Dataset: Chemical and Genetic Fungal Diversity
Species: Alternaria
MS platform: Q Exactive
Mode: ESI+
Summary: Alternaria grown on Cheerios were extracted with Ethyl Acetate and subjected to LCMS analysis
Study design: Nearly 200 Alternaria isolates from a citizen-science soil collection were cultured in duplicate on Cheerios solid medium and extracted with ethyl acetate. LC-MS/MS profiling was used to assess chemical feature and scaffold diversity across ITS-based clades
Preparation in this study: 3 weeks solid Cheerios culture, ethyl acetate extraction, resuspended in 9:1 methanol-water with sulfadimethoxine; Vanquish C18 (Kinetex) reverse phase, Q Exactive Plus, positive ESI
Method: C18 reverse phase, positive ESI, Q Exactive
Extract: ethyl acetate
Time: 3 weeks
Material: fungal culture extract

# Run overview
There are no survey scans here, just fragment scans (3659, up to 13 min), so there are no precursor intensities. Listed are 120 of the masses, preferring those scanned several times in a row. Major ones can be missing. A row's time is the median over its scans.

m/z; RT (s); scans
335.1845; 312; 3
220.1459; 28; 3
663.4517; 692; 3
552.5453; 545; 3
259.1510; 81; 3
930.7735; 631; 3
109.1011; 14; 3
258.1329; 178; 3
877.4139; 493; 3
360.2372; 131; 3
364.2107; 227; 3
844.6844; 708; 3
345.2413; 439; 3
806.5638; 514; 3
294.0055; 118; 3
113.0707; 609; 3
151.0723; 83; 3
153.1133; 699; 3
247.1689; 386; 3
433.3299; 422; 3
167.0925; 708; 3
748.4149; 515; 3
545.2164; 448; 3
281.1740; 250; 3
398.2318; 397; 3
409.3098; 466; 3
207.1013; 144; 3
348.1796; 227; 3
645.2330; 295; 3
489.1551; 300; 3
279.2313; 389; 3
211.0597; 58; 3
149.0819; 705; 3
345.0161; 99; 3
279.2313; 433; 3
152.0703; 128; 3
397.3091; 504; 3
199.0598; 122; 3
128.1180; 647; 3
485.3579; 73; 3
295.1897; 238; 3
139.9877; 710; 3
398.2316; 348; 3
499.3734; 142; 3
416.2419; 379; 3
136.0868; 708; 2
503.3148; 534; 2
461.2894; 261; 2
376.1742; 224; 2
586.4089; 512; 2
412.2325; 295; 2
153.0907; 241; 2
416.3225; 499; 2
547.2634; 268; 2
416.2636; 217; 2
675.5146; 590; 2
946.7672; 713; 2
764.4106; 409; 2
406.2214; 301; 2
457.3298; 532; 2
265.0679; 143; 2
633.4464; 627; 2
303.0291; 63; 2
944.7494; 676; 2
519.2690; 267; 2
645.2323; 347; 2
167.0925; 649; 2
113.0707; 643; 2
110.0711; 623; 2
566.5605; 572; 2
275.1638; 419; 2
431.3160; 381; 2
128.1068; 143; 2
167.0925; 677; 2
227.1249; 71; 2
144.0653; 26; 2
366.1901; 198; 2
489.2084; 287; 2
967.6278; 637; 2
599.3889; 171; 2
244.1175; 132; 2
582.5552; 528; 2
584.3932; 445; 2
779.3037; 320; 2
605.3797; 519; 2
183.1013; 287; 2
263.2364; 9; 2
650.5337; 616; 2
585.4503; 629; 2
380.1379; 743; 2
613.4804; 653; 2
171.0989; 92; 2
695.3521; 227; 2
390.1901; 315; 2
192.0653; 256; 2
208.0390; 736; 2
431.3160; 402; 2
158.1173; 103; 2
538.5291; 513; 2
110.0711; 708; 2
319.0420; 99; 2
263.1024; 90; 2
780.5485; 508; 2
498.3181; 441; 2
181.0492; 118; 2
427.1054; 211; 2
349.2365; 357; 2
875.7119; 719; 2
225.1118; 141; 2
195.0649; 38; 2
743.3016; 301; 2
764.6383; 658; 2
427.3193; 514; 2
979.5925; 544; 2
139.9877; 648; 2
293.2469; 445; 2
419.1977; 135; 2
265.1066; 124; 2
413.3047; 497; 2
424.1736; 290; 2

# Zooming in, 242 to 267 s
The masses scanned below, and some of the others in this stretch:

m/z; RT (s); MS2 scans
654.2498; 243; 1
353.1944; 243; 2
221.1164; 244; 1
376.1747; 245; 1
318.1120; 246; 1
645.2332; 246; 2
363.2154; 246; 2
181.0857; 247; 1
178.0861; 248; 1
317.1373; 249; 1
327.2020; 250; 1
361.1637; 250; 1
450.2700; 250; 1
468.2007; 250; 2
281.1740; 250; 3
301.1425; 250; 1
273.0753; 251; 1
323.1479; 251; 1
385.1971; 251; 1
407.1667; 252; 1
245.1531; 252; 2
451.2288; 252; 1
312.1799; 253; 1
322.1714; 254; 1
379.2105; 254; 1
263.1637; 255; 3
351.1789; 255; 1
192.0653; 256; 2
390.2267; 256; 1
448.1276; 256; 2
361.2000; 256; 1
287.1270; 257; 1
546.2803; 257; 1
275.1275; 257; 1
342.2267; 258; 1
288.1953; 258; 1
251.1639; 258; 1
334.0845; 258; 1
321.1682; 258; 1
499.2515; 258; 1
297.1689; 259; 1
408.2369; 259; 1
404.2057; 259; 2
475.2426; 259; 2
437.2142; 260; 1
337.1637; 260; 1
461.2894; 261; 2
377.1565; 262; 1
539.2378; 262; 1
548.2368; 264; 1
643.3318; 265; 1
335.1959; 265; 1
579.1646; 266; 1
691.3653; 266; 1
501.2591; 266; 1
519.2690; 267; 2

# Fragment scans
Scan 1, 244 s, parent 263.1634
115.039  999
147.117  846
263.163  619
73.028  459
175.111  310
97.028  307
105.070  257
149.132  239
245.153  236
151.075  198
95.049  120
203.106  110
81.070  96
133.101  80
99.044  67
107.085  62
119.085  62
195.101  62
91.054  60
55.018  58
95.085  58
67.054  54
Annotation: The ion is C16H23O3+. Estimated probability 0.99.
Fragment ions:
263.163 C16H23O3+ precursor
245.153 C16H21O2+ (H2O lost)
203.106 C13H15O2+ (C3H8O lost)
195.101 C11H15O3+ (C5H8 lost)
175.111 C12H15O+ (C4H8O2 lost)
151.075 C9H11O2+
149.132 C11H17+
147.117 C11H15+
119.085 C9H11+
115.039 C5H7O3+
107.085 C8H11+
105.070 C8H9+
99.044 C5H7O2+
97.028 C5H5O2+
95.085 C7H11+
95.049 C6H7O+
91.054 C7H7+
81.070 C6H9+
73.028 C3H5O2+
67.054 C5H7+
55.018 C3H3O+

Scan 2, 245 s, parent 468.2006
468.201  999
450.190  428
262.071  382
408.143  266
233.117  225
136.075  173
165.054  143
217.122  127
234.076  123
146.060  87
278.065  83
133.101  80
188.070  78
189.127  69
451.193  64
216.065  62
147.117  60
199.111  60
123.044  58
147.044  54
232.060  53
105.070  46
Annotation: The ion is C26H30NO7+. Estimated probability 0.91.
Fragment ions:
468.201 C26H30NO7+ precursor
450.190 C26H28NO6+ (H2O lost)
408.143 C23H22NO6+ (C3H8O lost)
278.065 C13H12NO6+
262.071 C13H12NO5+
234.076 C12H12NO4+
233.117 C14H17O3+
232.060 C12H10NO4+
217.122 C14H17O2+
216.065 C12H10NO3+
199.111 C14H15O+
189.127 C13H17O+
188.070 C11H10NO2+
165.054 C9H9O3+
147.117 C11H15+
147.044 C9H7O2+
146.060 C9H8NO+
136.075 C8H10NO+
123.044 C7H7O2+
105.070 C8H9+

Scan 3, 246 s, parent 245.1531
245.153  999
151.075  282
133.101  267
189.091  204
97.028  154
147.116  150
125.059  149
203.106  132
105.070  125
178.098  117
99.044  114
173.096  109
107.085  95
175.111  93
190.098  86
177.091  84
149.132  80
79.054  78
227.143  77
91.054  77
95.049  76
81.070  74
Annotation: The ion is C16H21O2+. Estimated probability 0.99.
Fragment ions:
245.153 C16H21O2+ precursor
227.143 C16H19O+ (H2O lost)
203.106 C13H15O2+ (C3H6 lost)
190.098 C12H14O2+•
189.091 C12H13O2+ (C4H8 lost)
178.098 C11H14O2+•
177.091 C11H13O2+ (C5H8 lost)
175.111 C12H15O+ (C4H6O lost)
173.096 C12H13O+ (C4H8O lost)
151.075 C9H11O2+ (C7H10 lost)
149.132 C11H17+ (C5H4O2 lost)
147.116 C11H15+ (C5H6O2 lost)
125.059 C7H9O2+
107.085 C8H11+
105.070 C8H9+
99.044 C5H7O2+
97.028 C5H5O2+
95.049 C6H7O+
91.054 C7H7+
81.070 C6H9+
79.054 C6H7+

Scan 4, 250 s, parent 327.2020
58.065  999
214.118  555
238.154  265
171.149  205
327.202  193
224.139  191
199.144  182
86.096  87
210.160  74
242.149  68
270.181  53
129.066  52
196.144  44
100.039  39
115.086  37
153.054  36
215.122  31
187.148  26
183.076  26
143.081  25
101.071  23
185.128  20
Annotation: Ion C15H27N4O4+, likely [M+H]+ of C15H26N4O4; structure open. Estimated probability 0.99.
Fragment ions:
327.202 C15H27N4O4+ precursor
270.181 C13H24N3O3+ (C2H3NO lost)
242.149 C11H20N3O3+ (C4H7NO lost)
238.154 C12H20N3O2+ (C3H7NO2 lost)
224.139 C11H18N3O2+
214.118 C9H16N3O3+
210.160 C11H20N3O+
199.144 C10H19N2O2+
196.144 C10H18N3O+
171.149 C9H19N2O+
129.066 C5H9N2O2+
86.096 C5H12N+
58.065 C3H8N+

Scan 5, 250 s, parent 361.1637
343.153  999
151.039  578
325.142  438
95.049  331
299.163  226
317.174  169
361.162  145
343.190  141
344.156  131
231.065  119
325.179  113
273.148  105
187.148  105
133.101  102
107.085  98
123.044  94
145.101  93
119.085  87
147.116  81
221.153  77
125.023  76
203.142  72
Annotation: The ion is C20H25O6+. Estimated probability 0.99.
Fragment ions:
361.162 C20H25O6+ precursor
343.153 C20H23O5+ (H2O lost)
325.142 C20H21O4+ (2 H2O lost)
317.174 C19H25O4+ (CO2 lost)
299.163 C19H23O3+ (CH2O3 lost)
273.148 C17H21O3+ (C3H4O3 lost)
231.065 C13H11O4+
221.153 C14H21O2+
203.142 C14H19O+
187.148 C14H19+
151.039 C8H7O3+
147.116 C11H15+
145.101 C11H13+
125.023 C6H5O3+
123.044 C7H7O2+
119.085 C9H11+
107.085 C8H11+
95.049 C6H7O+

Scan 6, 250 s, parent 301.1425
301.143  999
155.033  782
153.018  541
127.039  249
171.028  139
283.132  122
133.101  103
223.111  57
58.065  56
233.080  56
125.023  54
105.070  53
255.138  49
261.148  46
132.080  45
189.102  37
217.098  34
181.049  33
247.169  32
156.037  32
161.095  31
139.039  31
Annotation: The ion is C18H21O4+. Estimated probability 1.00.
Fragment ions:
301.143 C18H21O4+ precursor
283.132 C18H19O3+ (H2O lost)
255.138 C17H19O2+ (CH2O2 lost)
233.080 C13H13O4+ (C5H8 lost)
223.111 C16H15O+ (C2H6O3 lost)
181.049 C9H9O4+
161.095 C11H13O+
155.033 C7H7O4+
153.018 C7H5O4+
127.039 C6H7O3+
125.023 C6H5O3+
105.070 C8H9+

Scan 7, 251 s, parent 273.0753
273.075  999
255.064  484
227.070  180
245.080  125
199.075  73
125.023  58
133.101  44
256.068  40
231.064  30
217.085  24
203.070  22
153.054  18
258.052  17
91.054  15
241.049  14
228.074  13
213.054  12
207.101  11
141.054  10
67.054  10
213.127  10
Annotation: The ion is C15H13O5+. Estimated probability 1.00.
Fragment ions:
273.075 C15H13O5+ precursor
255.064 C15H11O4+ (H2O lost)
245.080 C14H13O4+ (CO lost)
231.064 C13H11O4+ (C2H2O lost)
227.070 C14H11O3+ (CH2O2 lost)
217.085 C13H13O3+ (C2O2 lost)
203.070 C12H11O3+ (C3H2O2 lost)
199.075 C13H11O2+ (C2H2O3 lost)
125.023 C6H5O3+

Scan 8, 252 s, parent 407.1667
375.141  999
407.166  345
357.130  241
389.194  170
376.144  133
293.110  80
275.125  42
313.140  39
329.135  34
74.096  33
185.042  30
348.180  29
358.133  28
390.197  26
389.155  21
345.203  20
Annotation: Ion C19H28NaO8+, likely [M+Na]+ of C19H28O8; structure open. Estimated probability 0.98.
Fragment ions:
407.166 C19H28NaO8+ precursor
375.141 C18H24NaO7+ (CH4O lost)
275.125 C14H20NaO4+

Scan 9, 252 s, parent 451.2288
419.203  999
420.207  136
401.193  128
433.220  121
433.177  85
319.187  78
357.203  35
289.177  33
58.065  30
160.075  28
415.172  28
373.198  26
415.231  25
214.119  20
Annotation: Ion C22H36NaO8+, likely [M+Na]+ of C22H36O8; structure open. Estimated probability 0.97.
Fragment ions:
433.220 C22H34NaO7+ (H2O lost)
419.203 C21H32NaO7+ (CH4O lost)
319.187 C17H28NaO4+

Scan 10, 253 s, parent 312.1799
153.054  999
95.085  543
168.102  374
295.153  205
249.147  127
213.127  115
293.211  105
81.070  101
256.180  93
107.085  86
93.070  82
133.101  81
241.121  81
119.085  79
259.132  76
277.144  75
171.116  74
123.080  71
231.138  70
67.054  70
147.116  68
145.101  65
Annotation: The ion is C16H26NO5+. Estimated probability 1.00.
Fragment ions:
295.153 C16H23O5+ (NH3 lost)
277.144 C16H21O4+ (H2O + NH3 lost)
259.132 C16H19O3+ (2 H2O + NH3 lost)
249.147 C15H21O3+ (CH5NO2 lost)
241.121 C16H17O2+
231.138 C15H19O2+
213.127 C15H17O+
171.116 C13H15+
168.102 C9H14NO2+
153.054 C8H9O3+
147.116 C11H15+
145.101 C11H13+
123.080 C8H11O+
119.085 C9H11+
107.085 C8H11+
95.085 C7H11+
93.070 C7H9+
81.070 C6H9+
67.054 C5H7+

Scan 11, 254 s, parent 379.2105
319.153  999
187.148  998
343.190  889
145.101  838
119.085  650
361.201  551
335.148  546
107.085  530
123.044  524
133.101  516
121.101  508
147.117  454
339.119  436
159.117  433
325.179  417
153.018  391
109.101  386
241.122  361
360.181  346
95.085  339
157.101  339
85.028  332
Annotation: Ion C21H31O6+, likely [M+H]+ of C21H30O6; structure open. Estimated probability 0.83.
Fragment ions:
361.201 C21H29O5+ (H2O lost)
343.190 C21H27O4+ (2 H2O lost)
335.148 C18H23O6+ (C3H8 lost)
325.179 C21H25O3+ (3 H2O lost)
319.153 C18H23O5+ (C3H8O lost)
187.148 C14H19+
159.117 C12H15+
157.101 C12H13+
153.018 C7H5O4+
147.117 C11H15+
145.101 C11H13+
123.044 C7H7O2+
121.101 C9H13+
119.085 C9H11+
109.101 C8H13+
107.085 C8H11+
95.085 C7H11+
85.028 C4H5O2+

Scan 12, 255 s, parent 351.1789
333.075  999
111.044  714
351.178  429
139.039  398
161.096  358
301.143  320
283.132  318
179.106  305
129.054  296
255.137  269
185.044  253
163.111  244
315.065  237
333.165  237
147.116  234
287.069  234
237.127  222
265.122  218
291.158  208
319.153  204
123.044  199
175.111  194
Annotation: Ion C19H27O6+, likely [M+H]+ of C19H26O6; structure open. Estimated probability 0.80.
Chance of each structure for C19H26O6 [M+H]+:
0.07 COC(=O)C(C)=CCCC(C)=CCC1(CC(=O)O)CC(=O)CCC1=O
0.03 C=C(CCC(=O)O)C1CCC2(C)OC3=C(CC12)C(=O)C(OC)CC3O (in silico)
0.90 something else
Fragment ions:
351.178 C19H27O6+ precursor
319.153 C18H23O5+ (CH4O lost)
301.143 C18H21O4+
291.158 C17H23O4+ (C2H4O2 lost)
283.132 C18H19O3+
265.122 C18H17O2+
255.137 C17H19O2+
237.127 C17H17O+
185.044 C8H9O5+
179.106 C11H15O2+
175.111 C12H15O+
163.111 C11H15O+
161.096 C11H13O+
147.116 C11H15+
139.039 C7H7O3+
129.054 C6H9O3+
123.044 C7H7O2+
111.044 C6H7O2+

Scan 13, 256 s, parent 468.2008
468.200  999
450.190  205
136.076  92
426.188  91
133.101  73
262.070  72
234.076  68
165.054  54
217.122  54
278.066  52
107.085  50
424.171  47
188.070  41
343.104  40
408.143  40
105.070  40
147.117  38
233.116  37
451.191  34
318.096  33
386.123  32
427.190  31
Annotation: Ion C26H30NO7+, likely [M+H]+ of C26H29NO7; structure open. Estimated probability 0.74.
Fragment ions:
468.200 C26H30NO7+ precursor
450.190 C26H28NO6+ (H2O lost)
408.143 C23H22NO6+ (C3H8O lost)
386.123 C20H20NO7+ (C6H10 lost)
343.104 C18H17NO6+•
318.096 C16H16NO6+
278.066 C13H12NO6+
262.070 C13H12NO5+
234.076 C12H12NO4+
233.116 C14H17O3+
217.122 C14H17O2+
188.070 C11H10NO2+
165.054 C9H9O3+
147.117 C11H15+
136.076 C8H10NO+
107.085 C8H11+
105.070 C8H9+

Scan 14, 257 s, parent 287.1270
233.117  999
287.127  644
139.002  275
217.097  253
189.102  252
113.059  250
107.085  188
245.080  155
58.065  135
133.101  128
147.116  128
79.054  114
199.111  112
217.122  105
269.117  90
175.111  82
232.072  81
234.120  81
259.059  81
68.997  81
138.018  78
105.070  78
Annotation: The ion is C17H19O4+. Estimated probability 0.99.
Fragment ions:
287.127 C17H19O4+ precursor
269.117 C17H17O3+ (H2O lost)
245.080 C14H13O4+ (C3H6 lost)
233.117 C14H17O3+ (C3H2O lost)
217.122 C14H17O2+ (C3H2O2 lost)
199.111 C14H15O+ (C3H4O3 lost)
175.111 C12H15O+
147.116 C11H15+
113.059 C6H9O2+
107.085 C8H11+
105.070 C8H9+
79.054 C6H7+
68.997 C3HO2+

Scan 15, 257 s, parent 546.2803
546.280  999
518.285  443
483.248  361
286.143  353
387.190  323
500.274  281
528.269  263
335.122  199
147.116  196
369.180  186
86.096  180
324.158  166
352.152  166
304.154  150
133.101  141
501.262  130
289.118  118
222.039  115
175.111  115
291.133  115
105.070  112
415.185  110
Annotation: Precursor loses H2O to 528.269, CO to 518.285, CH2O2 to 500.274. Ranked ion formulas (unconfirmed): C28H40N3O8+ 0.61. Top candidate: [M+H]+ of C28H39N3O8. If C28H40N3O8+: fragment formulas: 528.269 C28H38N3O7+, 518.285 C27H40N3O7+, 500.274 C27H38N3O6+, 483.248 C27H35N2O6+, 415.185 C22H27N2O6+, 387.190 C21H27N2O5+, 369.180 C21H25N2O4+, 335.122 C16H19N2O6+, 324.158 C20H22NO3+, 304.154 C17H22NO4+, 291.133 C15H19N2O4+, 289.118 C15H17N2O4+, 286.143 C17H20NO3+, 222.039 C10H8NO5+, 175.111 C12H15O+, 147.116 C11H15+, 105.070 C8H9+, 86.096 C5H12N+.

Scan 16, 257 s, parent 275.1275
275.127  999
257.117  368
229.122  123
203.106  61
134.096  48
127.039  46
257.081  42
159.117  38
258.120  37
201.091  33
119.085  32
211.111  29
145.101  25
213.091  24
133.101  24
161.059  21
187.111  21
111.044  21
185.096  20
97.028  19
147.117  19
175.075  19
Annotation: The ion is C16H19O4+. Estimated probability 0.99.
Fragment ions:
275.127 C16H19O4+ precursor
257.117 C16H17O3+ (H2O lost)
229.122 C15H17O2+ (CH2O2 lost)
213.091 C14H13O2+ (C2H6O2 lost)
211.111 C15H15O+ (CH2O2 + H2O lost)
203.106 C13H15O2+ (C3H4O2 lost)
201.091 C13H13O2+ (C3H6O2 lost)
187.111 C13H15O+ (C3H4O3 lost)
185.096 C13H13O+ (C3H6O3 lost)
175.075 C11H11O2+
161.059 C10H9O2+
159.117 C12H15+
147.117 C11H15+
145.101 C11H13+
127.039 C6H7O3+
119.085 C9H11+
111.044 C6H7O2+
97.028 C5H5O2+

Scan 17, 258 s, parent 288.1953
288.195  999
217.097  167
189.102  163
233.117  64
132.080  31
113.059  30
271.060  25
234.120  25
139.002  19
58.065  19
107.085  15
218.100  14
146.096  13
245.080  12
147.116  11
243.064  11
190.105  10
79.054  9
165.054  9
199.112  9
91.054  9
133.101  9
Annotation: Small ions: 147.116 C11H15+, 146.096 C10H12N+, 132.080 C9H10N+, 113.059 C6H9O2+, 107.085 C8H11+, 91.054 C7H7+, 79.054 C6H7+, 58.065 C3H8N+.

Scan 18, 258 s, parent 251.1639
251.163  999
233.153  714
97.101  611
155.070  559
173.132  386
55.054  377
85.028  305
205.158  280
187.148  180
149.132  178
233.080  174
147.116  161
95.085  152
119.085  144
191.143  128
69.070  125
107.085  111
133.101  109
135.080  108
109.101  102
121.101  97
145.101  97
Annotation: The ion is C15H23O3+. Estimated probability 1.00.
Fragment ions:
251.163 C15H23O3+ precursor
233.153 C15H21O2+ (H2O lost)
205.158 C14H21O+ (CH2O2 lost)
191.143 C13H19O+ (C2H4O2 lost)
187.148 C14H19+ (CH2O2 + H2O lost)
173.132 C13H17+ (C2H6O3 lost)
155.070 C8H11O3+ (C7H12 lost)
149.132 C11H17+
147.116 C11H15+
145.101 C11H13+
135.080 C9H11O+
121.101 C9H13+
119.085 C9H11+
109.101 C8H13+
107.085 C8H11+
97.101 C7H13+
95.085 C7H11+
85.028 C4H5O2+
69.070 C5H9+
55.054 C4H7+

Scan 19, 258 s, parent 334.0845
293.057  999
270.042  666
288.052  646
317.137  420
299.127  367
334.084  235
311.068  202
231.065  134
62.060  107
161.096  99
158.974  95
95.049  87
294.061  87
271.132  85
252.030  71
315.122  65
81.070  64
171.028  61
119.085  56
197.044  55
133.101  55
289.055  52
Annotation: Reads as metal adduct ion. Estimated probability 0.63.

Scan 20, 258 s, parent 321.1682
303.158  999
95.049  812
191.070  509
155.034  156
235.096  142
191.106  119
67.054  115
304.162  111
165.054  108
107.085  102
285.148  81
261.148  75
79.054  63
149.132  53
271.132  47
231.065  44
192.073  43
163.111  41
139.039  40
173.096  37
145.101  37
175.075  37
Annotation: Ion C18H25O5+, likely [M+H]+ of C18H24O5; structure open. Estimated probability 0.92.
Fragment ions:
303.158 C18H23O4+ (H2O lost)
285.148 C18H21O3+ (2 H2O lost)
271.132 C17H19O3+
261.148 C16H21O3+ (C2H4O2 lost)
235.096 C13H15O4+ (C5H10O lost)
191.106 C12H15O2+
191.070 C11H11O3+
165.054 C9H9O3+
163.111 C11H15O+
155.034 C7H7O4+
149.132 C11H17+
139.039 C7H7O3+
107.085 C8H11+
95.049 C6H7O+
79.054 C6H7+
67.054 C5H7+

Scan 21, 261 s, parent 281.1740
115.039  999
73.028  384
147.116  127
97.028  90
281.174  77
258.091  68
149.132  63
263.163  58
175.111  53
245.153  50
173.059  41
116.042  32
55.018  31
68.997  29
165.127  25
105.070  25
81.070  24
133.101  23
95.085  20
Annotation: Ion C16H25O4+, likely [M+H]+ of C16H24O4; structure open. Estimated probability 0.92.
Fragment ions:
281.174 C16H25O4+ precursor
263.163 C16H23O3+ (H2O lost)
245.153 C16H21O2+ (2 H2O lost)
175.111 C12H15O+
149.132 C11H17+
147.116 C11H15+
115.039 C5H7O3+
97.028 C5H5O2+
73.028 C3H5O2+

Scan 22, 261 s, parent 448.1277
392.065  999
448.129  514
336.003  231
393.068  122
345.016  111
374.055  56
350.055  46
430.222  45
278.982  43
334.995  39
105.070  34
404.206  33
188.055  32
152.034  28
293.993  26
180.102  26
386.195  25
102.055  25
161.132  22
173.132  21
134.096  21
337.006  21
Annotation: Reads as metal adduct ion. Estimated probability 0.50.

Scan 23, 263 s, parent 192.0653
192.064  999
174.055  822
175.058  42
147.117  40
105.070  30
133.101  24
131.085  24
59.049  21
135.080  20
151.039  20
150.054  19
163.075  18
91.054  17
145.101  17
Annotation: The ion is C10H10NO3+. Estimated probability 1.00.
Fragment ions:
192.064 C10H10NO3+ precursor
174.055 C10H8NO2+ (H2O lost)

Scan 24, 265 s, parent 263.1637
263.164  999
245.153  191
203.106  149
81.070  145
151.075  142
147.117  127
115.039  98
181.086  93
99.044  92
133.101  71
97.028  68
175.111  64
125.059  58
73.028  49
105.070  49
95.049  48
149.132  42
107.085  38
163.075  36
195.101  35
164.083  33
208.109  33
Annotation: Ion C16H23O3+, likely [M+H]+ of C16H22O3; structure open. Estimated probability 0.87.
Fragment ions:
263.164 C16H23O3+ precursor
245.153 C16H21O2+ (H2O lost)
208.109 C12H16O3+•
203.106 C13H15O2+ (C3H8O lost)
195.101 C11H15O3+ (C5H8 lost)
181.086 C10H13O3+ (C6H10 lost)
175.111 C12H15O+ (C4H8O2 lost)
164.083 C10H12O2+•
163.075 C10H11O2+
151.075 C9H11O2+
149.132 C11H17+
147.117 C11H15+
125.059 C7H9O2+
115.039 C5H7O3+
107.085 C8H11+
105.070 C8H9+
99.044 C5H7O2+
97.028 C5H5O2+
95.049 C6H7O+
81.070 C6H9+
73.028 C3H5O2+

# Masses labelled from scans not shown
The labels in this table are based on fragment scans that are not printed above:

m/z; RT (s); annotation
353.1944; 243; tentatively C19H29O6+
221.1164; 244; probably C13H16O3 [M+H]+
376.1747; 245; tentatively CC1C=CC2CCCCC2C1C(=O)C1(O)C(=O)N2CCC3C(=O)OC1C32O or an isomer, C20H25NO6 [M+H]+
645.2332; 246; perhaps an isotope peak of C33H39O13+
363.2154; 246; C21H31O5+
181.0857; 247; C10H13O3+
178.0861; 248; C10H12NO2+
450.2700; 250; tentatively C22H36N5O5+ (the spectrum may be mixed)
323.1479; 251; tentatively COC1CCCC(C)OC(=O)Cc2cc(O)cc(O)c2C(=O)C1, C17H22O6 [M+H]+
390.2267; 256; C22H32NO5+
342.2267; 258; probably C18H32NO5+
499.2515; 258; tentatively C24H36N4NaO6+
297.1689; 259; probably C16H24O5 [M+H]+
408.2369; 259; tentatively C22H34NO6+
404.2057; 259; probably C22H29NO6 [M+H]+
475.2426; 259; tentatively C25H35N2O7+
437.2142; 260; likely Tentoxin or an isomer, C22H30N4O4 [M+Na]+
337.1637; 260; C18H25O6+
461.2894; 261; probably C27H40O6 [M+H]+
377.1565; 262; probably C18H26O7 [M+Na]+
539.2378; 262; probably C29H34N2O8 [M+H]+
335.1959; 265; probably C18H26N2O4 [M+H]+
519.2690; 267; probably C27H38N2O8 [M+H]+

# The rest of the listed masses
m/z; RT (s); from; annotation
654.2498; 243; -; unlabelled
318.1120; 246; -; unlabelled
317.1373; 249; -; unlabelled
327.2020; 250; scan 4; probably C15H26N4O4 [M+H]+
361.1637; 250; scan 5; C20H25O6+
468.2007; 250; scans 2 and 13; probably C26H29NO7 [M+H]+
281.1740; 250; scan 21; probably C16H24O4 [M+H]+
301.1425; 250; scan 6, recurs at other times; C18H21O4+ (perhaps background, or a peak's tail)
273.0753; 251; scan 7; C15H13O5+
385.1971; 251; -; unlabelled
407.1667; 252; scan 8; probably C19H28O8 [M+Na]+
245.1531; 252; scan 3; C16H21O2+
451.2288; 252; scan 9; probably C22H36O8 [M+Na]+
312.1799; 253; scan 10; C16H26NO5+
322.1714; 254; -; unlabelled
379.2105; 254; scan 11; probably C21H30O6 [M+H]+
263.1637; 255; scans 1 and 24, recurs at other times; probably C16H22O3 [M+H]+ (perhaps background, or a peak's tail)
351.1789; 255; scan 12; probably C19H26O6 [M+H]+
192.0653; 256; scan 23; C10H10NO3+
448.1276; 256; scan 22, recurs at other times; probably a metal adduct ion (perhaps background, or a peak's tail)
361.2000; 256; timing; probably [M+H-H2O]+ of the molecule that gives 379.2105 (C21H30O6)
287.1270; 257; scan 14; C17H19O4+
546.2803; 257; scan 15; unlabelled
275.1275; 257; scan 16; C16H19O4+
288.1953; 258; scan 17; unlabelled
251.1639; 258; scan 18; C15H23O3+
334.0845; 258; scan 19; probably a metal adduct ion
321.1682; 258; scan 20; probably C18H24O5 [M+H]+
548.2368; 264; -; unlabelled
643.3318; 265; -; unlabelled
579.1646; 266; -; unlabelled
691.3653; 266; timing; probably [2M+Na]+ of the molecule that gives 335.1959 (C18H26N2O4)
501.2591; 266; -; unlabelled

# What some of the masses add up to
- At 254 s, 2 masses probably come from one molecule, C21H30O6: 379.2105 [M+H]+ and 361.2000 [M+H-H2O]+.
- At 265 s, 2 masses probably come from one molecule, C18H26N2O4: 335.1959 [M+H]+ and 691.3653 [2M+Na]+.